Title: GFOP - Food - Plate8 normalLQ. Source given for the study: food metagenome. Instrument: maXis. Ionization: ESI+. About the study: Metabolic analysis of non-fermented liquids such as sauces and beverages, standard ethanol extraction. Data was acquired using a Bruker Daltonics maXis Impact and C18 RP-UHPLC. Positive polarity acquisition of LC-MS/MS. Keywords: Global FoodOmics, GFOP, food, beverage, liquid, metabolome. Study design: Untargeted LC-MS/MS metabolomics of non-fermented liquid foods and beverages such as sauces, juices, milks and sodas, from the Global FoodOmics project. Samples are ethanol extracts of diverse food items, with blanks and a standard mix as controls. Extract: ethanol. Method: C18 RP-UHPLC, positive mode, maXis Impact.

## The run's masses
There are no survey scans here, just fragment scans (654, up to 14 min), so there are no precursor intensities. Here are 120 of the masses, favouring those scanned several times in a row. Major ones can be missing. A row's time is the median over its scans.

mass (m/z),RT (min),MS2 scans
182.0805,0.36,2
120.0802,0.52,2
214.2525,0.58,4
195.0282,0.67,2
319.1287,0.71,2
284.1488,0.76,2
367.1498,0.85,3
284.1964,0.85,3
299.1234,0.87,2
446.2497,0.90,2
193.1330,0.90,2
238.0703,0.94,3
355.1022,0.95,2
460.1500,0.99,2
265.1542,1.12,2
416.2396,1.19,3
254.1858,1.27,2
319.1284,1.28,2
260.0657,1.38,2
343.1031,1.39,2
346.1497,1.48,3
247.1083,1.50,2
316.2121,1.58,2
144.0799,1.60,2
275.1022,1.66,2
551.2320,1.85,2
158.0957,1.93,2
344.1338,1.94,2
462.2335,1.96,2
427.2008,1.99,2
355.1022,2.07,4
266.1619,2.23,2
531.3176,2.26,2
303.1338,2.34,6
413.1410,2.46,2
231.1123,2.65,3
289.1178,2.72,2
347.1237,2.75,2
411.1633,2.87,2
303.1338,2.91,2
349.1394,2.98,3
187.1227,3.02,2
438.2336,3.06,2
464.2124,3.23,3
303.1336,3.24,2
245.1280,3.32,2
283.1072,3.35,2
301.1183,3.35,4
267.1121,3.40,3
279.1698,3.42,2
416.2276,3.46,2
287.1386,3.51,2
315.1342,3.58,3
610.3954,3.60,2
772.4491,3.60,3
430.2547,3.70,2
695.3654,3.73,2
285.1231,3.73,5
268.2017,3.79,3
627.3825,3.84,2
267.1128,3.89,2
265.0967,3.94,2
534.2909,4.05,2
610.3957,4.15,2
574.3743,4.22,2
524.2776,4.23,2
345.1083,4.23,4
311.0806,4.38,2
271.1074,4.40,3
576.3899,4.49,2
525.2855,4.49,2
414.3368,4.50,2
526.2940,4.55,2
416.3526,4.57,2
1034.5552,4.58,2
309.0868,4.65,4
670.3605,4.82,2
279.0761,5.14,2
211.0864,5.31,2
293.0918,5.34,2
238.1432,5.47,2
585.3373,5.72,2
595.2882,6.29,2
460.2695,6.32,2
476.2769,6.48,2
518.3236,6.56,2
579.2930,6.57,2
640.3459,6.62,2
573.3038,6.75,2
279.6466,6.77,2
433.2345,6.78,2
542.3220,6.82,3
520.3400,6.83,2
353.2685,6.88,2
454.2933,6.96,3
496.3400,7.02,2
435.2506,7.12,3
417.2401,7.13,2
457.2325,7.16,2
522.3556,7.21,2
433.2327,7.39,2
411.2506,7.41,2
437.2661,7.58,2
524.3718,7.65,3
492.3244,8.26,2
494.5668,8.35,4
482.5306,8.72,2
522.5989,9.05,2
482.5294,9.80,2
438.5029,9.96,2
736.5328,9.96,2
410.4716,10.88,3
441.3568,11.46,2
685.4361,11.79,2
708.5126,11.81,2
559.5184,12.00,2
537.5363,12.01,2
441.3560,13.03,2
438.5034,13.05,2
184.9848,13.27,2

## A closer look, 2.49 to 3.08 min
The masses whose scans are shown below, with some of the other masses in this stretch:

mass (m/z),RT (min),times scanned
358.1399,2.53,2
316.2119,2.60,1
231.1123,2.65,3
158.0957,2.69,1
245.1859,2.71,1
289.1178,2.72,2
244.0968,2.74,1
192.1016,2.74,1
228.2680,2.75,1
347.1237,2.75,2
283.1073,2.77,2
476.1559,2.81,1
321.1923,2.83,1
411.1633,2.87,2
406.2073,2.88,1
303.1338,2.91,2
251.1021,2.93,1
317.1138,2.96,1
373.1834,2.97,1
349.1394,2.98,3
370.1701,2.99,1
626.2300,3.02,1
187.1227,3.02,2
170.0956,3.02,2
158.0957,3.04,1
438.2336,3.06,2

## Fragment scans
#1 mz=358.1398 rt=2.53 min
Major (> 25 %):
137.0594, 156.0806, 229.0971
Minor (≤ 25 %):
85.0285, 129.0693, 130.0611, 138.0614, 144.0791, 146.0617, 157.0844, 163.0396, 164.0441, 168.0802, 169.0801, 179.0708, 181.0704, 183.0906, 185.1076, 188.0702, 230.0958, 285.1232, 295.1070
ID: Best ion formula, uncertain: C18H20N3O5+.
Peak formulas, by exact mass:
129.0693 C10H9+
137.0594 C8H9O2+
156.0806 C11H10N+
168.0802 C12H10N+
183.0906 C12H11N2+
188.0702 C11H10NO2+
229.0971 C13H13N2O2+
285.1232 C16H17N2O3+
295.1070 C17H15N2O3+

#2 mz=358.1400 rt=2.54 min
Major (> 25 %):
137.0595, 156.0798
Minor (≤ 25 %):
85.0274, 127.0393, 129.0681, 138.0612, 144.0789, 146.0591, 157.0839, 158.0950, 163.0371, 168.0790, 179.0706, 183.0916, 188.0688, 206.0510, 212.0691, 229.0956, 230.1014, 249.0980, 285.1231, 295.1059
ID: Best ion formula, uncertain: C18H20N3O5+.
Peak formulas, by exact mass:
137.0595 C8H9O2+
146.0591 C9H8NO+
156.0798 C11H10N+
168.0790 C12H10N+
183.0916 C12H11N2+
188.0688 C11H10NO2+
229.0956 C13H13N2O2+
285.1231 C16H17N2O3+

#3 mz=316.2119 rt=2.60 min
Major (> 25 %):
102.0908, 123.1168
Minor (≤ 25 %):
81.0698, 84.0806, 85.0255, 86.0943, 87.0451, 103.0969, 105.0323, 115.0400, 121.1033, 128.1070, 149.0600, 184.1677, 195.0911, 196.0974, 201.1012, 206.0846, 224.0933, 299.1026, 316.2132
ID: C16H30NO5+; most likely C16H29NO5 as [M+H]+. No structure assigned. A better scan would help confirm this.
Peak formulas, by exact mass:
81.0698 C6H9+
84.0806 C5H10N+
102.0908 C5H12NO+
123.1168 C9H15+
128.1070 C7H14NO+
149.0600 C9H9O2+
184.1677 C11H22NO+
316.2132 C16H30NO5+ (precursor)
Possible structures for C16H29NO5 [M+H]+ (probability):
COC(=O)CCC(=O)OCCN1C(C)(C)CC(O)CC1(C)C 9%
CC1(C)CC(OC(=O)CCCC(=O)O)CC(C)(C)N1CCO (in silico) 3%
other 88%

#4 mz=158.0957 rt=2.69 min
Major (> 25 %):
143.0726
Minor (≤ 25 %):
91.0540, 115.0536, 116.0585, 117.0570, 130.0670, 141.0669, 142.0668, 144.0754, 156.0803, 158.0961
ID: Ion formula C11H12N+; adduct and structure open. Possibly formed in the source.
Peak formulas, by exact mass:
91.0540 C7H7+
115.0536 C9H7+
117.0570 C8H7N+•
143.0726 C10H9N+•
158.0961 C11H12N+ (precursor)

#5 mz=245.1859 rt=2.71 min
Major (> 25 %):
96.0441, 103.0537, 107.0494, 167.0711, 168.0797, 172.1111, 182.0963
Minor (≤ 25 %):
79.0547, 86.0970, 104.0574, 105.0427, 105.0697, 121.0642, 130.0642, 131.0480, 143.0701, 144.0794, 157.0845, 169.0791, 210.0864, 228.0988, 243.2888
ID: Best ion formula, uncertain: C12H25N2O3+. The call may need more than this one scan.
Peak formulas, by exact mass:
79.0547 C6H7+
86.0970 C5H12N+
96.0441 C5H6NO+
103.0537 C8H7+
105.0697 C8H9+
107.0494 C7H7O+
121.0642 C8H9O+
130.0642 C9H8N+
131.0480 C9H7O+
143.0701 C7H11O3+
157.0845 C8H13O3+

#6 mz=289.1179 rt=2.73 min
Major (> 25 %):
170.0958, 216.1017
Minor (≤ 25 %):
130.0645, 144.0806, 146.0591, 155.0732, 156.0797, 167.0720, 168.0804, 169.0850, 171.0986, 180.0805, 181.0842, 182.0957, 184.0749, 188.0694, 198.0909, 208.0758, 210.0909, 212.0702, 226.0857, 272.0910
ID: C15H17N2O4+; most likely C15H16N2O4 as [M+H]+. No structure assigned.
Peak formulas, by exact mass:
146.0591 C9H8NO+
156.0797 C11H10N+
168.0804 C12H10N+
170.0958 C12H12N+
180.0805 C13H10N+
182.0957 C13H12N+
184.0749 C12H10NO+
198.0909 C13H12NO+
208.0758 C14H10NO+
210.0909 C14H12NO+
212.0702 C13H10NO2+
216.1017 C13H14NO2+
226.0857 C14H12NO2+
272.0910 C15H14NO4+
Possible structures for C15H16N2O4 [M+H]+ (probability):
O=C(O)CCC1NC(C(=O)O)Cc2c1[nH]c1ccccc21 49%
O=C(O)CCC1(C(=O)O)NCCc2c1[nH]c1ccccc21 9%
other 42%

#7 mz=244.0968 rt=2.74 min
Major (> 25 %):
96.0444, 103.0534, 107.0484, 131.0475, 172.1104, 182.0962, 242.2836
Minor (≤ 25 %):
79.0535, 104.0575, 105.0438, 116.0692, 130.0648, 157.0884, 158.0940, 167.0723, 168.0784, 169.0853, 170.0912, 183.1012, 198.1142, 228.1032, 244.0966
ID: C14H14NO3+; most likely C14H13NO3 as [M+H]+. No structure assigned.
Peak formulas, by exact mass:
79.0535 C6H7+
96.0444 C5H6NO+
103.0534 C8H7+
107.0484 C7H7O+
130.0648 C9H8N+
157.0884 C11H11N+•
167.0723 C12H9N+•
172.1104 C12H14N+
182.0962 C13H12N+
244.0966 C14H14NO3+ (precursor)
Possible structures (probability):
3-phenyl-2-pyridin-2-yloxypropanoic acid, O=C(O)C(Cc1ccccc1)Oc1ccccn1 as [M+H]+ 15%
2-(2-formylpyrrol-1-yl)-3-phenylpropanoic acid, O=Cc1cccn1C(Cc1ccccc1)C(=O)O as [M+H]+ 6%
2-(3-hydroxypyridin-1-ium-1-yl)-3-phenylpropanoate, O=C(O)C(Cc1ccccc1)[n+]1cccc(O)c1 as [M]+ 4%
3-(4-oxo-1-pyridinyl)-2-phenylpropanoic acid, O=C(O)C(Cn1ccc(=O)cc1)c1ccccc1 as [M+H]+ 4%
other 71%

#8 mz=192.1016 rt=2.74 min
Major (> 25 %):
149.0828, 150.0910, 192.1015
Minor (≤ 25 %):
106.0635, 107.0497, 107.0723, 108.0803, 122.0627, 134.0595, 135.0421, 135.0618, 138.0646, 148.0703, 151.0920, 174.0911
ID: Ion formula C11H14NO2+; adduct and structure open. Likely class: Pyridines and derivatives.
Peak formulas, by exact mass:
107.0497 C7H7O+
107.0723 C7H9N+•
108.0803 C7H10N+
134.0595 C8H8NO+
149.0828 C9H11NO+•
150.0910 C9H12NO+
174.0911 C11H12NO+
192.1015 C11H14NO2+ (precursor)

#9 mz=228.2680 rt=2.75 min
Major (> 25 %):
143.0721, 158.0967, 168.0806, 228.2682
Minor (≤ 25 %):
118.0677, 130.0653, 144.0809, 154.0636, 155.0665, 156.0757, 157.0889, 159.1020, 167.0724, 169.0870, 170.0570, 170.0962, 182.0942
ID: No formula scored well. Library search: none.

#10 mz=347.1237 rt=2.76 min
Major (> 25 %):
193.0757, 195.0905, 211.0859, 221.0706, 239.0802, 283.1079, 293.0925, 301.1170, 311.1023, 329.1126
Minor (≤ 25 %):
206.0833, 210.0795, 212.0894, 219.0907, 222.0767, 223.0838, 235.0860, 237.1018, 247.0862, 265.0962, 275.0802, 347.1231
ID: C17H19N2O6+; most likely C17H18N2O6 as [M+H]+. No structure assigned.
Peak formulas, by exact mass:
193.0757 C13H9N2+
195.0905 C13H11N2+
206.0833 C14H10N2+•
211.0859 C13H11N2O+
219.0907 C15H11N2+
221.0706 C14H9N2O+
222.0767 C14H10N2O+•
223.0838 C11H13NO4+•
235.0860 C15H11N2O+
237.1018 C15H13N2O+
239.0802 C14H11N2O2+
247.0862 C16H11N2O+
265.0962 C16H13N2O2+
275.0802 C17H11N2O2+
283.1079 C16H15N2O3+
293.0925 C17H13N2O3+
301.1170 C16H17N2O4+
311.1023 C17H15N2O4+
329.1126 C17H17N2O5+
347.1231 C17H19N2O6+ (precursor)
Possible structures for C17H18N2O6 [M+H]+ (probability):
O=C(O)c1cc2c([nH]c3ccccc32)c(C(O)CC(O)C(O)CO)n1 (in silico) 14%
other 86%

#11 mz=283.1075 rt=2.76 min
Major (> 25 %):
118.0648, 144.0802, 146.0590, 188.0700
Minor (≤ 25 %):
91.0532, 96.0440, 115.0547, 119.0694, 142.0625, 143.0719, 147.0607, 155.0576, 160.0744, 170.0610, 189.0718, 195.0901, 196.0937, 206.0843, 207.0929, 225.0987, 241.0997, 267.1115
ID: Ion formula C16H15N2O3+; adduct and structure open.
Peak formulas, by exact mass:
118.0648 C8H8N+
144.0802 C10H10N+
146.0590 C9H8NO+
188.0700 C11H10NO2+
195.0901 C13H11N2+
Possible structures for C16H15N2O3 [M]+ (probability):
O=C(O)C(Cc1c[nH]c2ccccc12)[n+]1cccc(O)c1 (in silico) 23%
other 77%

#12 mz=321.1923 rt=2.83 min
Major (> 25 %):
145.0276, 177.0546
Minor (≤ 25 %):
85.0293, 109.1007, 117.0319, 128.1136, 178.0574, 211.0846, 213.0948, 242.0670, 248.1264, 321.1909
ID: C16H25N4O3+; most likely C16H24N4O3 as [M+H]+. No structure assigned. Likely class: Cinnamic acids and derivatives.
Peak formulas, by exact mass:
109.1007 C8H13+
145.0276 C9H5O2+
177.0546 C10H9O3+
211.0846 C13H11N2O+
248.1264 C14H18NO3+
321.1909 C16H25N4O3+ (precursor)
Possible structures for C16H24N4O3 [M+H]+ (probability):
CN=C(N)NCCCCNC(=O)C=Cc1ccc(O)c(OC)c1 (in silico) 20%
other 80%

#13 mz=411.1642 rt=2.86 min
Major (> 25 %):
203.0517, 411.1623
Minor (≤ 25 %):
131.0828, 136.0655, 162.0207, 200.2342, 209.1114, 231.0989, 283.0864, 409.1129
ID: C18H28NaO9+; most likely C18H28O9 as [M+Na]+. No structure assigned. This ion alone may not settle the call.
Peak formulas, by exact mass:
203.0517 C6H12NaO6+
231.0989 C12H16NaO3+
411.1623 C18H28NaO9+ (precursor)

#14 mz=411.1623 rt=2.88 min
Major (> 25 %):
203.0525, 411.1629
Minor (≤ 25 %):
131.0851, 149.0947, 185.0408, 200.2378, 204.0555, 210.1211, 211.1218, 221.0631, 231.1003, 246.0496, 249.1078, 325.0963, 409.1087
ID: C18H28NaO9+; most likely C18H28O9 as [M+Na]+. No structure assigned. This ion alone may not settle the call.
Peak formulas, by exact mass:
131.0851 C10H11+
149.0947 C10H13O+
185.0408 C6H10NaO5+
203.0525 C6H12NaO6+
221.0631 C6H14NaO7+
249.1078 C12H18NaO4+
411.1629 C18H28NaO9+ (precursor)

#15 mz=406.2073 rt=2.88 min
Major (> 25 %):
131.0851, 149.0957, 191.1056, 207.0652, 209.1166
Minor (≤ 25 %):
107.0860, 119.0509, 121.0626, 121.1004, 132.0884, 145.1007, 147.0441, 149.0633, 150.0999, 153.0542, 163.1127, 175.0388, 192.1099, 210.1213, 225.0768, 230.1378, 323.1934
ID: Comes out with scan 13, and the two masses fit one molecule, C18H28O9, as [M+Na]+ there and [M+NH4]+ here. That would make the ion C18H32NO9+.
Peak formulas, by exact mass:
107.0860 C8H11+
121.1004 C9H13+
131.0851 C10H11+
145.1007 C11H13+
147.0441 C9H7O2+
149.0957 C10H13O+
153.0542 C8H9O3+
175.0388 C10H7O3+
191.1056 C12H15O2+
207.0652 C11H11O4+
209.1166 C12H17O3+
230.1378 C11H20NO4+
Possible structures for C18H28O9 [M+NH4]+ (probability):
CC=CC(CC1C(=O)CCC1CC(=O)O)OC1OC(CO)C(O)C(O)C1O 6%
O=C(O)CC1CCC(=O)C1CCC=CCOC1OC(CO)C(O)C(O)C1O 6%
beta-Glucopyranosyl-11-hydroxyjasmonic acid, CC(C=CCC1C(=O)CCC1CC(=O)O)OC1OC(CO)C(O)C(O)C1O 4%
O=C(O)CC1CCC(=O)C1CC=CCCOC1C(CO)OC(O)C(O)C1O 4%
other 80%

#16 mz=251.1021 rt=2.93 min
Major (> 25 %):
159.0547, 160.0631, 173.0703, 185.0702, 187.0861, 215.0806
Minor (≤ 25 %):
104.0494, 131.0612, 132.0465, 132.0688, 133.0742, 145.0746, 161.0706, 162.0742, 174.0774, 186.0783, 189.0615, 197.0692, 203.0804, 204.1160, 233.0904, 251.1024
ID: C12H15N2O4+; most likely C12H14N2O4 as [M+H]+. No structure assigned.
Peak formulas, by exact mass:
104.0494 C7H6N+
145.0746 C9H9N2+
159.0547 C9H7N2O+
160.0631 C9H8N2O+•
161.0706 C9H9N2O+
173.0703 C10H9N2O+
174.0774 C10H10N2O+•
185.0702 C11H9N2O+
186.0783 C11H10N2O+•
187.0861 C11H11N2O+
197.0692 C12H9N2O+
203.0804 C11H11N2O2+
215.0806 C12H11N2O2+
233.0904 C12H13N2O3+
251.1024 C12H15N2O4+ (precursor)
Possible structures for C12H14N2O4 [M+H]+ (probability):
2-(furan-2-yl)-5-(2S,3S,4-trihydroxybutyl)pyrazine, OCC(O)C(O)Cc1cnc(-c2ccco2)cn1 18%
2-(furan-2-yl)-6-(2S,3S,4-trihydroxybutyl)pyrazine, OCC(O)C(O)Cc1cncc(-c2ccco2)n1 12%
OCC(O)C(O)C(O)c1cnc2ccccc2n1 5%
other 65%

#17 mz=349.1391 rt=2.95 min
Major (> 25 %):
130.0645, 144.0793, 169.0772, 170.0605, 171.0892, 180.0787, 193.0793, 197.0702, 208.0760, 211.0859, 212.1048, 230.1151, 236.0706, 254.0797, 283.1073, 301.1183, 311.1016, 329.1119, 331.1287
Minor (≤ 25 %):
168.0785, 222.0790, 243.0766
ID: C17H21N2O6+; most likely C17H20N2O6 as [M+H]+. No structure assigned.
Peak formulas, by exact mass:
130.0645 C9H8N+
144.0793 C10H10N+
197.0702 C12H9N2O+
208.0760 C14H10NO+
211.0859 C13H11N2O+
222.0790 C14H10N2O+•
236.0706 C15H10NO2+
243.0766 C13H11N2O3+
254.0797 C15H12NO3+
283.1073 C16H15N2O3+
301.1183 C16H17N2O4+
331.1287 C17H19N2O5+

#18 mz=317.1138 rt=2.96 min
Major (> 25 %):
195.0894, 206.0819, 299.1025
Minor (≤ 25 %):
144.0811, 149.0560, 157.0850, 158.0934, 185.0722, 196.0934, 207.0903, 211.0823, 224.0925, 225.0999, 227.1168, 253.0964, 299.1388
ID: C16H17N2O5+; most likely C16H16N2O5 as [M+H]+. No structure assigned.

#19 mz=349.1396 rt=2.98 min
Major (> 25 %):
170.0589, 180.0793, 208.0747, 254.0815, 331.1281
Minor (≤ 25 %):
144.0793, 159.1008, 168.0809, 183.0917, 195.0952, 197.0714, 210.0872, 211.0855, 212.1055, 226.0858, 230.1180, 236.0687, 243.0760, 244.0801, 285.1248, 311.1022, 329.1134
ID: C17H21N2O6+; most likely C17H20N2O6 as [M+H]+. No structure assigned.
Peak formulas, by exact mass:
144.0793 C10H10N+
159.1008 C8H15O3+
168.0809 C12H10N+
170.0589 C11H8NO+
180.0793 C13H10N+
183.0917 C12H11N2+
208.0747 C14H10NO+
210.0872 C11H14O4+•
211.0855 C13H11N2O+
212.1055 C14H14NO+
226.0858 C14H12NO2+
236.0687 C15H10NO2+
243.0760 C13H11N2O3+
244.0801 C10H14NO6+
254.0815 C15H12NO3+
331.1281 C17H19N2O5+

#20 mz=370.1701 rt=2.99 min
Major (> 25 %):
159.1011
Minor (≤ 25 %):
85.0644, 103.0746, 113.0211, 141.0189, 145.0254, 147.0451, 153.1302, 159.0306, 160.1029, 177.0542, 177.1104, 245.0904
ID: C14H28NO10+; most likely C14H24O10 as [M+NH4]+. No structure assigned.
Peak formulas, by exact mass:
85.0644 C5H9O+
103.0746 C5H11O2+
159.1011 C8H15O3+
177.0542 C10H9O3+
177.1104 C8H17O4+

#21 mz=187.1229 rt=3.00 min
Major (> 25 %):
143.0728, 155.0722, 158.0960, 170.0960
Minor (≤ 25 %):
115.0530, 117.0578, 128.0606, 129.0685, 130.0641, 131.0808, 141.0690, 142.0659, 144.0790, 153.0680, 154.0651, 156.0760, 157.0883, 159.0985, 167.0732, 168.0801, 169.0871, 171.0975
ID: Tentatively Tetrahydroharman, CC1NCCc2c1[nH]c1ccccc21 (C12H14N2, [M+H]+).
Peak formulas, by exact mass:
115.0530 C9H7+
130.0641 C9H8N+
143.0728 C10H9N+•
155.0722 C11H9N+•
158.0960 C11H12N+
170.0960 C12H12N+
Possible structures for C12H14N2 [M+H]+ (probability):
Tetrahydroharman, CC1NCCc2c1[nH]c1ccccc21 63%
1-methyl-2,3,4,5-tetrahydro-1H-pyrido[4,3-b]indole, CC1NCCc2[nH]c3ccccc3c21 6%
other 31%

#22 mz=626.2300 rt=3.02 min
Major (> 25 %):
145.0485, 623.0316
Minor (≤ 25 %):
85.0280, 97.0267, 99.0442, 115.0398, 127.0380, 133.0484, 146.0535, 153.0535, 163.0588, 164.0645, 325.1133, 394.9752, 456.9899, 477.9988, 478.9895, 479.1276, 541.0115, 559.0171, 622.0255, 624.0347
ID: C25H40NO17+; most likely C25H36O17 as [M+NH4]+. No structure assigned. Some main peaks are unassigned, so the spectrum may be mixed.

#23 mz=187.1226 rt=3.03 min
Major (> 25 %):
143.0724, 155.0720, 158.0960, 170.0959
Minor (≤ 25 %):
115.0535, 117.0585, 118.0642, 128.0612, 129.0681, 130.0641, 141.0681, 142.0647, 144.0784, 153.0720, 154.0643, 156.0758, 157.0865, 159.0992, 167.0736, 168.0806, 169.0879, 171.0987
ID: Tentatively Tetrahydroharman, CC1NCCc2c1[nH]c1ccccc21 (C12H14N2, [M+H]+).
Peak formulas, by exact mass:
115.0535 C9H7+
130.0641 C9H8N+
142.0647 C10H8N+
143.0724 C10H9N+•
155.0720 C11H9N+•
158.0960 C11H12N+
170.0959 C12H12N+
Possible structures for C12H14N2 [M+H]+ (probability):
Tetrahydroharman, CC1NCCc2c1[nH]c1ccccc21 63%
1-methyl-2,3,4,5-tetrahydro-1H-pyrido[4,3-b]indole, CC1NCCc2[nH]c3ccccc3c21 6%
other 31%

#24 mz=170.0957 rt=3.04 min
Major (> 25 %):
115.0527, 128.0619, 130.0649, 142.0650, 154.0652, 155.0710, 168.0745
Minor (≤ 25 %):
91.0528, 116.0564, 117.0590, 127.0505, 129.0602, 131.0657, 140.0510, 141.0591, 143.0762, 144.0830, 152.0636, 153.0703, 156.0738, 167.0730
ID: Appears at about the same time as scan 21, and together they fit one molecule, C12H14N2, as [M+H]+ there and [M+H-NH3]+ here. So this ion is probably C12H12N+.

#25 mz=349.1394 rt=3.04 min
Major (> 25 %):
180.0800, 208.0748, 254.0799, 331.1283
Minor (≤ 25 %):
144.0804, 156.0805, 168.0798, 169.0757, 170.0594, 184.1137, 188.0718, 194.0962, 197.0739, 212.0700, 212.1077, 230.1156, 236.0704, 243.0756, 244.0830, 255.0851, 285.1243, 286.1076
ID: C17H21N2O6+; most likely C17H20N2O6 as [M+H]+. No structure assigned.
Peak formulas, by exact mass:
144.0804 C10H10N+
156.0805 C11H10N+
168.0798 C12H10N+
169.0757 C11H9N2+
170.0594 C11H8NO+
180.0800 C13H10N+
194.0962 C14H12N+
208.0748 C14H10NO+
212.0700 C13H10NO2+
230.1156 C14H16NO2+
236.0704 C15H10NO2+
243.0756 C13H11N2O3+
244.0830 C13H12N2O3+•
254.0799 C15H12NO3+
286.1076 C16H16NO4+
331.1283 C17H19N2O5+

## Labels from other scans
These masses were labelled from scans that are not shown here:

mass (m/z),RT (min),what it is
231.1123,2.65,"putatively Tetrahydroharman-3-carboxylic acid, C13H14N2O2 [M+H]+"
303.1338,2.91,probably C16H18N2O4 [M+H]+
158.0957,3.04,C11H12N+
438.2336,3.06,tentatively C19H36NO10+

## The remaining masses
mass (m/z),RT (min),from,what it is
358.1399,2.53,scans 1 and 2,tentatively C18H20N3O5+
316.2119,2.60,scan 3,probably C16H29NO5 [M+H]+
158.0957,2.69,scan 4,C11H12N+
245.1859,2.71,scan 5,tentatively C12H25N2O3+
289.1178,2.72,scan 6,probably C15H16N2O4 [M+H]+
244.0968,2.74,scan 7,probably C14H13NO3 [M+H]+
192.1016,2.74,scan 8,C11H14NO2+
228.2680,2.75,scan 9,unlabelled
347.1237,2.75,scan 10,probably C17H18N2O6 [M+H]+
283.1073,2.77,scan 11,C16H15N2O3+
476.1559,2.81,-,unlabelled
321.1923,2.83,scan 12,probably C16H24N4O3 [M+H]+
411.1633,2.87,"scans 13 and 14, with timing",probably [M+Na]+ of the molecule that gives 406.2073 (C18H28O9)
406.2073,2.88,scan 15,probably C18H28O9 [M+NH4]+
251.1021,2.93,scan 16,probably C12H14N2O4 [M+H]+
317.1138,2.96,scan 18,probably C16H16N2O5 [M+H]+
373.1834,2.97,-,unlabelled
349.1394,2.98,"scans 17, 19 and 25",probably C17H20N2O6 [M+H]+
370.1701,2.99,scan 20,probably C14H24O10 [M+NH4]+
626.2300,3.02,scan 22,probably C25H36O17 [M+NH4]+ (the spectrum may be mixed)
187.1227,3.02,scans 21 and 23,"tentatively Tetrahydroharman, C12H14N2 [M+H]+"
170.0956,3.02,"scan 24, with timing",probably [M+H-NH3]+ of the molecule that gives 187.1227 (tentatively Tetrahydroharman)

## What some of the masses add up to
- At 2.88 min, 2 masses probably come from one molecule, C18H28O9: 406.2073 [M+NH4]+ and 411.1633 [M+Na]+.
- At 3.02 min, 2 masses probably come from one molecule, tentatively Tetrahydroharman (C12H14N2): 187.1227 [M+H]+ and 170.0956 [M+H-NH3]+.